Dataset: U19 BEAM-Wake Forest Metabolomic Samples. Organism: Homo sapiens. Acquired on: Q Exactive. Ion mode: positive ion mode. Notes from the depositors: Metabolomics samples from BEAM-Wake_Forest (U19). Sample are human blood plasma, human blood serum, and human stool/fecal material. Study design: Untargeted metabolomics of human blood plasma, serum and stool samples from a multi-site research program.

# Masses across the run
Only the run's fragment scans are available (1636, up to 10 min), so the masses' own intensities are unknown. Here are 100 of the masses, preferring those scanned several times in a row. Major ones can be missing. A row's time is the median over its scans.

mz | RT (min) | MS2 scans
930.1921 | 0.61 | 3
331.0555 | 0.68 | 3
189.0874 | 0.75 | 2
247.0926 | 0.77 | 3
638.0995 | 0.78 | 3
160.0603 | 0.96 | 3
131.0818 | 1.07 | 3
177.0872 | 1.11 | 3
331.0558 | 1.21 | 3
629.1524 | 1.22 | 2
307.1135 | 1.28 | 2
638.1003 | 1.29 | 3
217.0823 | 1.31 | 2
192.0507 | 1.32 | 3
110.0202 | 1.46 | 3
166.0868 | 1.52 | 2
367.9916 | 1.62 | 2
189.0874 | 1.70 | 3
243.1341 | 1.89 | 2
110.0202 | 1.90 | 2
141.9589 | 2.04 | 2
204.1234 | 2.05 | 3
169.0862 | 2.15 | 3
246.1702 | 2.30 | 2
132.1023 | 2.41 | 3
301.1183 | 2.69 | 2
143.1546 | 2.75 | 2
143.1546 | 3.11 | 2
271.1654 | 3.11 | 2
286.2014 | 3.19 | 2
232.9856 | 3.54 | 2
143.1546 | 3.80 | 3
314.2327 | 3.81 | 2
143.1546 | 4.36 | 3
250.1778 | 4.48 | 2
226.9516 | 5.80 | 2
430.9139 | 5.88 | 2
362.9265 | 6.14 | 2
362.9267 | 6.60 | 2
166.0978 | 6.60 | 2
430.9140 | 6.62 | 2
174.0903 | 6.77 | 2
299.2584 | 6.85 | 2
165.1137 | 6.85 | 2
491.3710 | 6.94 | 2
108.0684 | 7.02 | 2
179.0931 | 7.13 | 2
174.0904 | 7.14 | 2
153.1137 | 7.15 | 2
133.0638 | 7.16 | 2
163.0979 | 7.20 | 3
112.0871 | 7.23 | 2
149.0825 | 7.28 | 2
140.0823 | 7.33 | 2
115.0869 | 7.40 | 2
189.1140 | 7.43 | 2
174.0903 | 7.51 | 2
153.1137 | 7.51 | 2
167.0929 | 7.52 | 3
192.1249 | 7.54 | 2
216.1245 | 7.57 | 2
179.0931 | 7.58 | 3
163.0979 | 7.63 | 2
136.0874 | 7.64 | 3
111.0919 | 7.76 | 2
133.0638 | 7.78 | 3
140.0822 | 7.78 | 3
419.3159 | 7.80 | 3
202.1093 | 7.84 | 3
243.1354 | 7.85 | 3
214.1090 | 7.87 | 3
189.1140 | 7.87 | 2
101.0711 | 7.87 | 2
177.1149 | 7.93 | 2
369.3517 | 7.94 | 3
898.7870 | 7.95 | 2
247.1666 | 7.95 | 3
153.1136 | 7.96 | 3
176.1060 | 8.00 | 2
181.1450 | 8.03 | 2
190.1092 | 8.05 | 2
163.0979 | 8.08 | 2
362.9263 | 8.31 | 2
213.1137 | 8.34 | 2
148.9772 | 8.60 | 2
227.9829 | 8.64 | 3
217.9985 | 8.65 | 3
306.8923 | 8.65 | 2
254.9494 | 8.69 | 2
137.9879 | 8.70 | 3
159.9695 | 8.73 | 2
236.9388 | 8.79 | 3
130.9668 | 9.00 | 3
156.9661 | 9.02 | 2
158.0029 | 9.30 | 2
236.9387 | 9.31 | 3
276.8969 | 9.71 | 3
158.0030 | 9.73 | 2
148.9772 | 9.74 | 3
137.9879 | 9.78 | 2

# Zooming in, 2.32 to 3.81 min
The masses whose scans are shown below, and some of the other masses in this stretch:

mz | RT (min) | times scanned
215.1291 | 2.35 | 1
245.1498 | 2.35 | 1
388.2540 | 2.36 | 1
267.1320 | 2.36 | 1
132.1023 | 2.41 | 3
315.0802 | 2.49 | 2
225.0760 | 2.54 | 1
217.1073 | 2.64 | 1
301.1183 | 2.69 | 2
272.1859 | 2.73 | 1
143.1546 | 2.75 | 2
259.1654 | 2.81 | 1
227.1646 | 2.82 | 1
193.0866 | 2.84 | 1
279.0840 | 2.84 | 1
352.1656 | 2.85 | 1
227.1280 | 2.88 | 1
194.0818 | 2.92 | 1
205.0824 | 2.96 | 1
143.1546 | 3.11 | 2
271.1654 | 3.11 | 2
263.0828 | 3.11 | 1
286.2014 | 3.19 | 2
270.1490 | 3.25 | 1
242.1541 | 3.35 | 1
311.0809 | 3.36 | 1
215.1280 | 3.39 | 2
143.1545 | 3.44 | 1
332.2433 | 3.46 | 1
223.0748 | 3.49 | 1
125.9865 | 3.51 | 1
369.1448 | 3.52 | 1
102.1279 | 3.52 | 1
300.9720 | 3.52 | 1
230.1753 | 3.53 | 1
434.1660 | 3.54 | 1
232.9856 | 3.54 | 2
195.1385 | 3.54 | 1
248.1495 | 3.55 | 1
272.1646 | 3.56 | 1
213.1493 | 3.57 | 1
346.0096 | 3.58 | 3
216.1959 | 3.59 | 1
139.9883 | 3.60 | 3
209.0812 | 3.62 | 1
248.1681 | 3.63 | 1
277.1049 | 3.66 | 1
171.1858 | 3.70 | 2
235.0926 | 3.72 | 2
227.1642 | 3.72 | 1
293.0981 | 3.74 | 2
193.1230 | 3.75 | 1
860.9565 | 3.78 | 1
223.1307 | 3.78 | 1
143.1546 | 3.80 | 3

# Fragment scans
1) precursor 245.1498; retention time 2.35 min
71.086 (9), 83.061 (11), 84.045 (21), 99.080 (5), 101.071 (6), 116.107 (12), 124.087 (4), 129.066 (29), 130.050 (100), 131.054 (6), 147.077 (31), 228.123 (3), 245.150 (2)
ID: C11H20N2O4, [M+H]+, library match (level 2). SMILES CCCCCC(=O)NC(CCC(N)=O)C(=O)O.
Peak formulas, by exact mass:
- 71.086 C5H11+ (*CCCCC)
- 83.061 C4H7N2+
- 84.045 C4H6NO+
- 99.080 C6H11O+ (*C(=O)CCCCC)
- 101.071 C4H9N2O+
- 116.107 C6H14NO+ (*NC(=O)CCCCC)
- 129.066 C5H9N2O2+
- 130.050 C5H8NO3+ (*C(CCC(N)=O)C(=O)O)
- 147.077 C5H11N2O3+ (*NC(CCC(N)=O)C(=O)O)
- 228.123 C11H18NO4+ (NH3 lost)
- 245.150 precursor

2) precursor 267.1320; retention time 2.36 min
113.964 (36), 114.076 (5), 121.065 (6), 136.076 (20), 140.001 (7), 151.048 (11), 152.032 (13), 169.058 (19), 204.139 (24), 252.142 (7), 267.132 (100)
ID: Appears at about the same time as scan 1, and together they fit one molecule, C11H20N2O4, as [M+H]+ there and [M+Na]+ here. That would make the ion C11H20N2NaO4+.

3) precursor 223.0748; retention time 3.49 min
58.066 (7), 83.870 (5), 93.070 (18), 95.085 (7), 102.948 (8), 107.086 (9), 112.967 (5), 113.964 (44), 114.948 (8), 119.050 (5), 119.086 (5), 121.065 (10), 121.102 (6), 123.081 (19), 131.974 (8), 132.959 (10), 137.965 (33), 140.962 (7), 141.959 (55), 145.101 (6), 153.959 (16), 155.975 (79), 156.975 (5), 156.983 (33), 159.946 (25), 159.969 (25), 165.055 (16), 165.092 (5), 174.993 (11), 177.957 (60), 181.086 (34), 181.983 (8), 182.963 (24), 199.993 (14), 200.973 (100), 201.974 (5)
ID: Low-mass fragments fit 145.101 C11H13+, 121.065 C8H9O+, 119.086 C9H11+, 95.085 C7H11+, 93.070 C7H9+, 58.066 C3H8N+.

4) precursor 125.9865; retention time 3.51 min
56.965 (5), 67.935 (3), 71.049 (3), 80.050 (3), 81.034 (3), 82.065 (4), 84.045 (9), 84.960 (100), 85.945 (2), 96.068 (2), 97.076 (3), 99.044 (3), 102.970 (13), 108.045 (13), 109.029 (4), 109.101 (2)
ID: Probably not a sample metabolite as such: calcium adduct ion, CaC3H4NO2+. (p = 0.65)

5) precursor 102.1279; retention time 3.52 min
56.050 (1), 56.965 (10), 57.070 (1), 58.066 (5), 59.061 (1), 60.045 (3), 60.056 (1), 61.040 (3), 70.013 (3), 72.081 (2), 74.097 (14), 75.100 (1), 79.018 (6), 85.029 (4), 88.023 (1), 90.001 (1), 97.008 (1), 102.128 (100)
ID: Likely formula C6H15N ([M+H]+, ion C6H16N+).

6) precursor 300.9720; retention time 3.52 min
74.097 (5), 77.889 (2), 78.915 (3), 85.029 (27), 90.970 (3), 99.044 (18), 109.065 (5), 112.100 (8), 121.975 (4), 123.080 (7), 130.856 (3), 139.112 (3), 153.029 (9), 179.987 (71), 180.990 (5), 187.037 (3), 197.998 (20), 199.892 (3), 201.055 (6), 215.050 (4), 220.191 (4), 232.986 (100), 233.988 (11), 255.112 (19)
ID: Likely inorganic or metal-containing ion. A better scan would help confirm this. (p = 0.73)

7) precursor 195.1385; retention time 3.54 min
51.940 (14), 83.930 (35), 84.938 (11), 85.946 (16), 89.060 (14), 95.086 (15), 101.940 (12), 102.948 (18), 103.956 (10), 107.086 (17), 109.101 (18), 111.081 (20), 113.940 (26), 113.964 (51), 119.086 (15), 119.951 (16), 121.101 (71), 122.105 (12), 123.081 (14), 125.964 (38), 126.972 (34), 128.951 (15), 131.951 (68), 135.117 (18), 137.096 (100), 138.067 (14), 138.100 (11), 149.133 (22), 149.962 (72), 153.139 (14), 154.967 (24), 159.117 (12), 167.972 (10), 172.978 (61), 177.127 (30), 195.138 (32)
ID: Likely formula C12H18O2 ([M+H]+, ion C12H19O2+). Much of the strong signal is not assigned to this ion.

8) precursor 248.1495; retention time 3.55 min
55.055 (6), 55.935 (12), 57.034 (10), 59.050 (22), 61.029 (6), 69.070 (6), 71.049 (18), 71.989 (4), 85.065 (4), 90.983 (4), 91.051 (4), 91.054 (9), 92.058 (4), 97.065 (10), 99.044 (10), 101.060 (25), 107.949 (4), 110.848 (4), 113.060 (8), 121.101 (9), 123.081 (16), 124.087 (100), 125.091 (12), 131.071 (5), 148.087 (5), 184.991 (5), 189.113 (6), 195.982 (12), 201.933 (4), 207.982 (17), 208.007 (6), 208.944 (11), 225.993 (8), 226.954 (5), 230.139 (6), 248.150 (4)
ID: Best ion formula, uncertain: C11H22NO5+. A better scan would help confirm this.

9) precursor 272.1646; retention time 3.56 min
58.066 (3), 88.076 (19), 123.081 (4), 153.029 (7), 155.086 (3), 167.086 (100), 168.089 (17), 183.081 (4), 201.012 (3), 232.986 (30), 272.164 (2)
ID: [M+H]+ of C17H21NO2, probably Diphenhydramine-N-oxide, C[N+](C)([O-])CCOC(c1ccccc1)c1ccccc1. (p = 0.90). Likely class: Benzene and substituted derivatives.
Chance of each structure for C17H21NO2 [M+H]+:
- Diphenhydramine-N-oxide, C[N+](C)([O-])CCOC(c1ccccc1)c1ccccc1 0.90
- not listed 0.10
Peak formulas, by exact mass:
- 88.076 C4H10NO+ (*CC[N+](C)(C)[O-])
- 167.086 C13H11+ (*C(c1ccccc1)c1ccccc1)
- 272.164 precursor

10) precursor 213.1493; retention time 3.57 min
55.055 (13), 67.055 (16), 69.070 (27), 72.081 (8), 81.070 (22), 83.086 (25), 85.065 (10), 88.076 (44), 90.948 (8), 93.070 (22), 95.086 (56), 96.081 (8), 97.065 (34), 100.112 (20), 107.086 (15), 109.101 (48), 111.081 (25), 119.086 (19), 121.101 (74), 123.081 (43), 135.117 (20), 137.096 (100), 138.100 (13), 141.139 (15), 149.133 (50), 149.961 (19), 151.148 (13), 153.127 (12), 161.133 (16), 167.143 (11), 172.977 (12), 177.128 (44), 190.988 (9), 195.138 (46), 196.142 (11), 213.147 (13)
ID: Likely formula C12H20O3 ([M+H]+, ion C12H21O3+). (p = 0.84).
Peak formulas, by exact mass:
- 55.055 C4H7+
- 67.055 C5H7+
- 69.070 C5H9+
- 81.070 C6H9+
- 83.086 C6H11+
- 85.065 C5H9O+
- 93.070 C7H9+
- 95.086 C7H11+
- 97.065 C6H9O+
- 107.086 C8H11+
- 109.101 C8H13+
- 111.081 C7H11O+
- 119.086 C9H11+
- 121.101 C9H13+ (C3H8O3 lost)
- 123.081 C8H11O+ (C4H10O2 lost)
- 135.117 C10H15+ (C2H6O3 lost)
- 137.096 C9H13O+ (C3H8O2 lost)
- 149.133 C11H17+ (CH2O2 + H2O lost)
- 151.148 C11H19+ (CH2O3 lost)
- 153.127 C10H17O+ (C2H4O2 lost)
- 167.143 C11H19O+ (CH2O2 lost)
- 177.128 C12H17O+ (2 H2O lost)
- 195.138 C12H19O2+ (H2O lost)
- 213.147 precursor

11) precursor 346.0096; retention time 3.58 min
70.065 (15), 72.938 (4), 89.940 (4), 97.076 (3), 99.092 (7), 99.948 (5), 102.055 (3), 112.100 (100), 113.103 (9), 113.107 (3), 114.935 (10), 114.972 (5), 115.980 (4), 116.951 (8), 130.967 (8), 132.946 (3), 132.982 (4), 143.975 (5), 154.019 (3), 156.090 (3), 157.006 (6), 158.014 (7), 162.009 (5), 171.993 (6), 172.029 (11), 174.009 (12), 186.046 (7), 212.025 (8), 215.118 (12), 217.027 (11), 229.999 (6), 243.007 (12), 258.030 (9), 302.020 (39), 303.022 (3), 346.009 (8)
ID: Mass differences fit CO2 to 302.020. Low-mass fragments fit 99.092 C5H11N2+, 70.065 C4H8N+.

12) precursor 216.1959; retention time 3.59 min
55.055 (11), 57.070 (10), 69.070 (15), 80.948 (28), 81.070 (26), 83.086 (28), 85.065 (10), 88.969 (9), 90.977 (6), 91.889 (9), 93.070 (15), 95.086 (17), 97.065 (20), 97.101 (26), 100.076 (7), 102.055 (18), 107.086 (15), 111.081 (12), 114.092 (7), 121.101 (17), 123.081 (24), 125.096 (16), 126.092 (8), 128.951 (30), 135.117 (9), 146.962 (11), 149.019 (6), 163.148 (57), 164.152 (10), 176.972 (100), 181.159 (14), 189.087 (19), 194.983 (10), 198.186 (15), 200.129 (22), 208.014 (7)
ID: Ion formula C12H26NO2+; adduct and structure open. (p = 0.99).
Peak formulas, by exact mass:
- 55.055 C4H7+
- 57.070 C4H9+
- 69.070 C5H9+
- 81.070 C6H9+
- 83.086 C6H11+
- 85.065 C5H9O+
- 93.070 C7H9+
- 95.086 C7H11+
- 97.065 C6H9O+
- 97.101 C7H13+
- 107.086 C8H11+
- 111.081 C7H11O+
- 121.101 C9H13+
- 135.117 C10H15+
- 163.148 C12H19+ (2 H2O + NH3 lost)
- 181.159 C12H21O+ (H2O + NH3 lost)
- 198.186 C12H24NO+ (H2O lost)

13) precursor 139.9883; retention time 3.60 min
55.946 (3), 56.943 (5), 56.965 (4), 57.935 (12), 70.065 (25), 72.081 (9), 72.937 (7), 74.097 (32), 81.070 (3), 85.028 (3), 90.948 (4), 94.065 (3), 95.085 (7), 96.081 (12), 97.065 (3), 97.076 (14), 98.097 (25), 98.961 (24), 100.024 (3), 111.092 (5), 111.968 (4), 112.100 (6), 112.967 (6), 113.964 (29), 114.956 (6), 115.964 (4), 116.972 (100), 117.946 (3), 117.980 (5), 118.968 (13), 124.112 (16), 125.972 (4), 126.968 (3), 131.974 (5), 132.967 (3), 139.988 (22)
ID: Likely inorganic or metal-containing ion. (p = 0.80)

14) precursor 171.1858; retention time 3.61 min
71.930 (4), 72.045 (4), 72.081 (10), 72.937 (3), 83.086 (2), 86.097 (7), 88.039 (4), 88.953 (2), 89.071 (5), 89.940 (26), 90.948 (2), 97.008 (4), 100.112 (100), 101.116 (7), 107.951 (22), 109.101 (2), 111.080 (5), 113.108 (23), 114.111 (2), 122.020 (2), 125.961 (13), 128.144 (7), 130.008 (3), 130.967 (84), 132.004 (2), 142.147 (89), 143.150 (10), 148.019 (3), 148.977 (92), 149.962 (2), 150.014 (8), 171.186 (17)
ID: Likely formula C10H22N2 ([M+H]+, ion C10H23N2+).

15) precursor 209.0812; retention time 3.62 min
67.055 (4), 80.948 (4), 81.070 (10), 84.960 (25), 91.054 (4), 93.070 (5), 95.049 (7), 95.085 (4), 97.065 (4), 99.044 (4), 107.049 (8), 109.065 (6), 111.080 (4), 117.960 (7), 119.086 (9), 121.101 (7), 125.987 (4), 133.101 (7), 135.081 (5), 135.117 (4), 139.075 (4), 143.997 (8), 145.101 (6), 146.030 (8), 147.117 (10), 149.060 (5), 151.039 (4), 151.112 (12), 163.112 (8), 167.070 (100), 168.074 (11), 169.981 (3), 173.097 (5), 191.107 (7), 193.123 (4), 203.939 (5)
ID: Likely formula C11H12O4 ([M+H]+, ion C11H13O4+). (p = 0.71).
Peak formulas, by exact mass:
- 67.055 C5H7+
- 81.070 C6H9+
- 93.070 C7H9+
- 95.049 C6H7O+
- 95.085 C7H11+
- 97.065 C6H9O+
- 107.049 C7H7O+
- 109.065 C7H9O+
- 119.086 C9H11+ (C2H2O4 lost)
- 121.101 C9H13+ (C2O4 lost)
- 135.081 C9H11O+ (C2H2O3 lost)
- 149.060 C9H9O2+ (C2H4O2 lost)
- 167.070 C9H11O3+ (C2H2O lost)

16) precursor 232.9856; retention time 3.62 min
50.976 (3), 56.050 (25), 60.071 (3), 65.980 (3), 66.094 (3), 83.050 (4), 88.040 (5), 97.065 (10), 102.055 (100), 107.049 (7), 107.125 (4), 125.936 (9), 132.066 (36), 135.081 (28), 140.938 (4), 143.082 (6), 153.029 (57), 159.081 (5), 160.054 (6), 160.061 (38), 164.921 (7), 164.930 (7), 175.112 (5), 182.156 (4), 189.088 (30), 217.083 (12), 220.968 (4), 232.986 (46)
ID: Mass differences fit SO3 to 153.029.

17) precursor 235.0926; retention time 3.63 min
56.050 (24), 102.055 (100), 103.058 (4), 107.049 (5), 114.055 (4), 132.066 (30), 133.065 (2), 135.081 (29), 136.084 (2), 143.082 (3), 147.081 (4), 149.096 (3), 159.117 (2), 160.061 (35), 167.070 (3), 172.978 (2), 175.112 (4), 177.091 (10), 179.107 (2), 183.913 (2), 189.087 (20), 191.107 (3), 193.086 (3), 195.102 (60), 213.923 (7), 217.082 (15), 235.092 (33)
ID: Tentatively Ethylenediaminetriacetic acid, O=C(O)CNCCN(CC(=O)O)CC(=O)O (C8H14N2O6, [M+H]+). (p = 0.63). Likely class: Carboxylic acids and derivatives.
Chance of each structure for C8H14N2O6 [M+H]+:
- Ethylenediaminetriacetic acid, O=C(O)CNCCN(CC(=O)O)CC(=O)O 0.63
- not listed 0.37
Peak formulas, by exact mass:
- 56.050 C3H6N+
- 102.055 C4H8NO2+
- 107.049 C7H7O+
- 132.066 C5H10NO3+
- 160.061 C6H10NO4+ (C2H5NO2 lost)
- 189.087 C7H13N2O4+ (CH2O2 lost)
- 217.082 C8H13N2O5+ (H2O lost)
- 235.092 precursor

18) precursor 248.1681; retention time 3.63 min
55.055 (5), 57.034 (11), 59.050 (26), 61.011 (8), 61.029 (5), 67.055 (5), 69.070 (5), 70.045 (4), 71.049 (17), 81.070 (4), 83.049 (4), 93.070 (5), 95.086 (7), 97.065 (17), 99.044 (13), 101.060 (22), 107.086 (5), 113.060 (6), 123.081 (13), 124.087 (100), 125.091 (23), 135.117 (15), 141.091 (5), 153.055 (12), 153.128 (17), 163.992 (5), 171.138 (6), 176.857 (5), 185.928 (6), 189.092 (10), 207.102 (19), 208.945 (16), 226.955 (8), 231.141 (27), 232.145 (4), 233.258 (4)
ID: Ion formula C12H26NO2S+; adduct and structure open. A better scan would help confirm this. (p = 0.91).
Peak formulas, by exact mass:
- 55.055 C4H7+
- 57.034 C3H5O+
- 59.050 C3H7O+
- 61.011 C2H5S+
- 61.029 C2H5O2+
- 67.055 C5H7+
- 69.070 C5H9+
- 71.049 C4H7O+
- 81.070 C6H9+
- 93.070 C7H9+
- 95.086 C7H11+
- 97.065 C6H9O+
- 99.044 C5H7O2+
- 101.060 C5H9O2+
- 107.086 C8H11+
- 113.060 C6H9O2+
- 123.081 C8H11O+
- 135.117 C10H15+
- 141.091 C8H13O2+
- 153.128 C10H17O+
- 171.138 C10H19O2+ (C2H7NS lost)
- 231.141 C12H23O2S+ (NH3 lost)

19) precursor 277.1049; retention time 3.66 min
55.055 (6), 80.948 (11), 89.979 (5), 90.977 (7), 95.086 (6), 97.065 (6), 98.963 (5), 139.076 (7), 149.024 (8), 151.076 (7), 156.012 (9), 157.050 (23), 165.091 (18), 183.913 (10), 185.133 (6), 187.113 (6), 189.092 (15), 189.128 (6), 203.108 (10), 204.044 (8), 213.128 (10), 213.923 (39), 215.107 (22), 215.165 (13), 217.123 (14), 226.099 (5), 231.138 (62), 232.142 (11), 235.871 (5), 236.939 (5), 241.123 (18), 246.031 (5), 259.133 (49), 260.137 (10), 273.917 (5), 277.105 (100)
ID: Ion formula C13H18NaO5+; adduct and structure open. This ion alone may not settle the call. Much of the strong signal is not assigned to this ion.

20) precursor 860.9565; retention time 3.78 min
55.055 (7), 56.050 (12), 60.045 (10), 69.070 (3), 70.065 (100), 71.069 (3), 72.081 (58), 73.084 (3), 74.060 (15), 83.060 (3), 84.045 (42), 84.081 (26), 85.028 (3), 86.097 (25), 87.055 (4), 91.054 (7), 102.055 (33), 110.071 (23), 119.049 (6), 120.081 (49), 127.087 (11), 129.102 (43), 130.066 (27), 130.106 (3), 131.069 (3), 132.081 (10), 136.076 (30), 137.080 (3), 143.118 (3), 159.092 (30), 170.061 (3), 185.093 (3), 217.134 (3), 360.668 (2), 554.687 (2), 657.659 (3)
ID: Low-mass fragments fit 159.092 C10H11N2+, 136.076 C8H10NO+, 132.081 C9H10N+, 130.066 C9H8N+, 129.102 C6H13N2O+, 127.087 C6H11N2O+, 120.081 C8H10N+, 110.071 C5H8N3+, 102.055 C4H8NO2+, 91.054 C7H7+, 86.097 C5H12N+, 84.081 C5H10N+, 84.045 C4H6NO+, 74.060 C3H8NO+, 72.081 C4H10N+, 70.065 C4H8N+, 60.045 C2H6NO+, 56.050 C3H6N+, 55.055 C4H7+.

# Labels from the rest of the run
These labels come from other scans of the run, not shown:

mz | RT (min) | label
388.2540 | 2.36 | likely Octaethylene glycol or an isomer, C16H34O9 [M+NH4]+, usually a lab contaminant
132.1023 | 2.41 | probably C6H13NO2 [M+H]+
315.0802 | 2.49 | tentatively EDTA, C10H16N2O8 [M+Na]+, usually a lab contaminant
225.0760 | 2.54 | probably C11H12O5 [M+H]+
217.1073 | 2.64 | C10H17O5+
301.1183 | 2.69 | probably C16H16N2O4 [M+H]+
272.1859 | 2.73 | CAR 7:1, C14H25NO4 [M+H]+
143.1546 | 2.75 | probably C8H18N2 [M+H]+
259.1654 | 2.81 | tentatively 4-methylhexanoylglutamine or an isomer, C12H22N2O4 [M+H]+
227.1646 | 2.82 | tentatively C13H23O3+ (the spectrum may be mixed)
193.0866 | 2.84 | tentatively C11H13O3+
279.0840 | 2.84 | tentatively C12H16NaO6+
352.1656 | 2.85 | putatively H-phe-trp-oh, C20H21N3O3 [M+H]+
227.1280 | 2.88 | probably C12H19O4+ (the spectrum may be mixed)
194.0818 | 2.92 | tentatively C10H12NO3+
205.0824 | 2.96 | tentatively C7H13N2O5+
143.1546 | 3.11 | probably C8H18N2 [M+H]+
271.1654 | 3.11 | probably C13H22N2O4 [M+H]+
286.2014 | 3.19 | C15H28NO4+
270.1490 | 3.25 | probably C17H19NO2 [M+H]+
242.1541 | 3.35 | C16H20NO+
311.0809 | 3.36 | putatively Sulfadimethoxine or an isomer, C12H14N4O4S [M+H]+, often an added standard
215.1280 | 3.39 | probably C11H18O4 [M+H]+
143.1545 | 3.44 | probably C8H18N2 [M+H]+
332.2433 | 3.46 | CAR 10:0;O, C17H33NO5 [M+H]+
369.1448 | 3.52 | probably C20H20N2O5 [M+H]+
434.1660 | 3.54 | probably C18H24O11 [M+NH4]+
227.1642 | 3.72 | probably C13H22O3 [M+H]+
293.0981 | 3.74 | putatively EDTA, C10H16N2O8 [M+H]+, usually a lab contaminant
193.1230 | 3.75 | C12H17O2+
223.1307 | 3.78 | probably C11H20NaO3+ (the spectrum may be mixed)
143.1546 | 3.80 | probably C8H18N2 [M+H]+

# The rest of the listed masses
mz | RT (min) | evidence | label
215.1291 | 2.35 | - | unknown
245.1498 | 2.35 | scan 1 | putatively CCCCCC(=O)NC(CCC(N)=O)C(=O)O, C11H20N2O4 [M+H]+
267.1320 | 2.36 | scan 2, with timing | probably [M+Na]+ of the molecule that gives 245.1498 (putatively CCCCCC(=O)NC(CCC(N)=O)C(=O)O)
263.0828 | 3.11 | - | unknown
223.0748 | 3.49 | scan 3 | unknown
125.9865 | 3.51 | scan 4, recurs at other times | probably a calcium adduct ion (perhaps background, or a peak's tail)
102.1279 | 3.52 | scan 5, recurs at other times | probably C6H15N [M+H]+ (perhaps background, or a peak's tail)
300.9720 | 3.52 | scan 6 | probably an inorganic or metal-containing ion
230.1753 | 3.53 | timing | probably [M+NH4]+ of the molecule that gives 213.1493 (C12H20O3)
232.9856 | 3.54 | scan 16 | unknown
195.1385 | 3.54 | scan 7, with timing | probably [M+H-H2O]+ of the molecule that gives 213.1493 (C12H20O3)
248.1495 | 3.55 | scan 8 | tentatively C11H22NO5+
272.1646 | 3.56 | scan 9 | likely Diphenhydramine-N-oxide, C17H21NO2 [M+H]+
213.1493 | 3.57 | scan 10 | probably C12H20O3 [M+H]+
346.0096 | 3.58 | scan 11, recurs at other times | unknown (perhaps background, or a peak's tail)
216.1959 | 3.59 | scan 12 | C12H26NO2+
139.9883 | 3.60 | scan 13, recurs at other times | probably an inorganic or metal-containing ion (perhaps background, or a peak's tail)
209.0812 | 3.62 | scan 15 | probably C11H12O4 [M+H]+
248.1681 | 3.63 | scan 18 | probably C12H26NO2S+
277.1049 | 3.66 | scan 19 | probably C13H18NaO5+ (the spectrum may be mixed)
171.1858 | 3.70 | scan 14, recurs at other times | probably C10H22N2 [M+H]+ (perhaps background, or a peak's tail)
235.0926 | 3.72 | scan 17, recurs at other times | tentatively Ethylenediaminetriacetic acid, C8H14N2O6 [M+H]+ (perhaps background, or a peak's tail)
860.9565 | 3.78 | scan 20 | unknown

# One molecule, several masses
- At 2.35 min, 2 masses probably come from one molecule, putatively CCCCCC(=O)NC(CCC(N)=O)C(=O)O (C11H20N2O4): 245.1498 [M+H]+ and 267.1320 [M+Na]+.
- At 3.57 min, 3 masses probably come from one molecule, C12H20O3: 213.1493 [M+H]+, 230.1753 [M+NH4]+ and 195.1385 [M+H-H2O]+.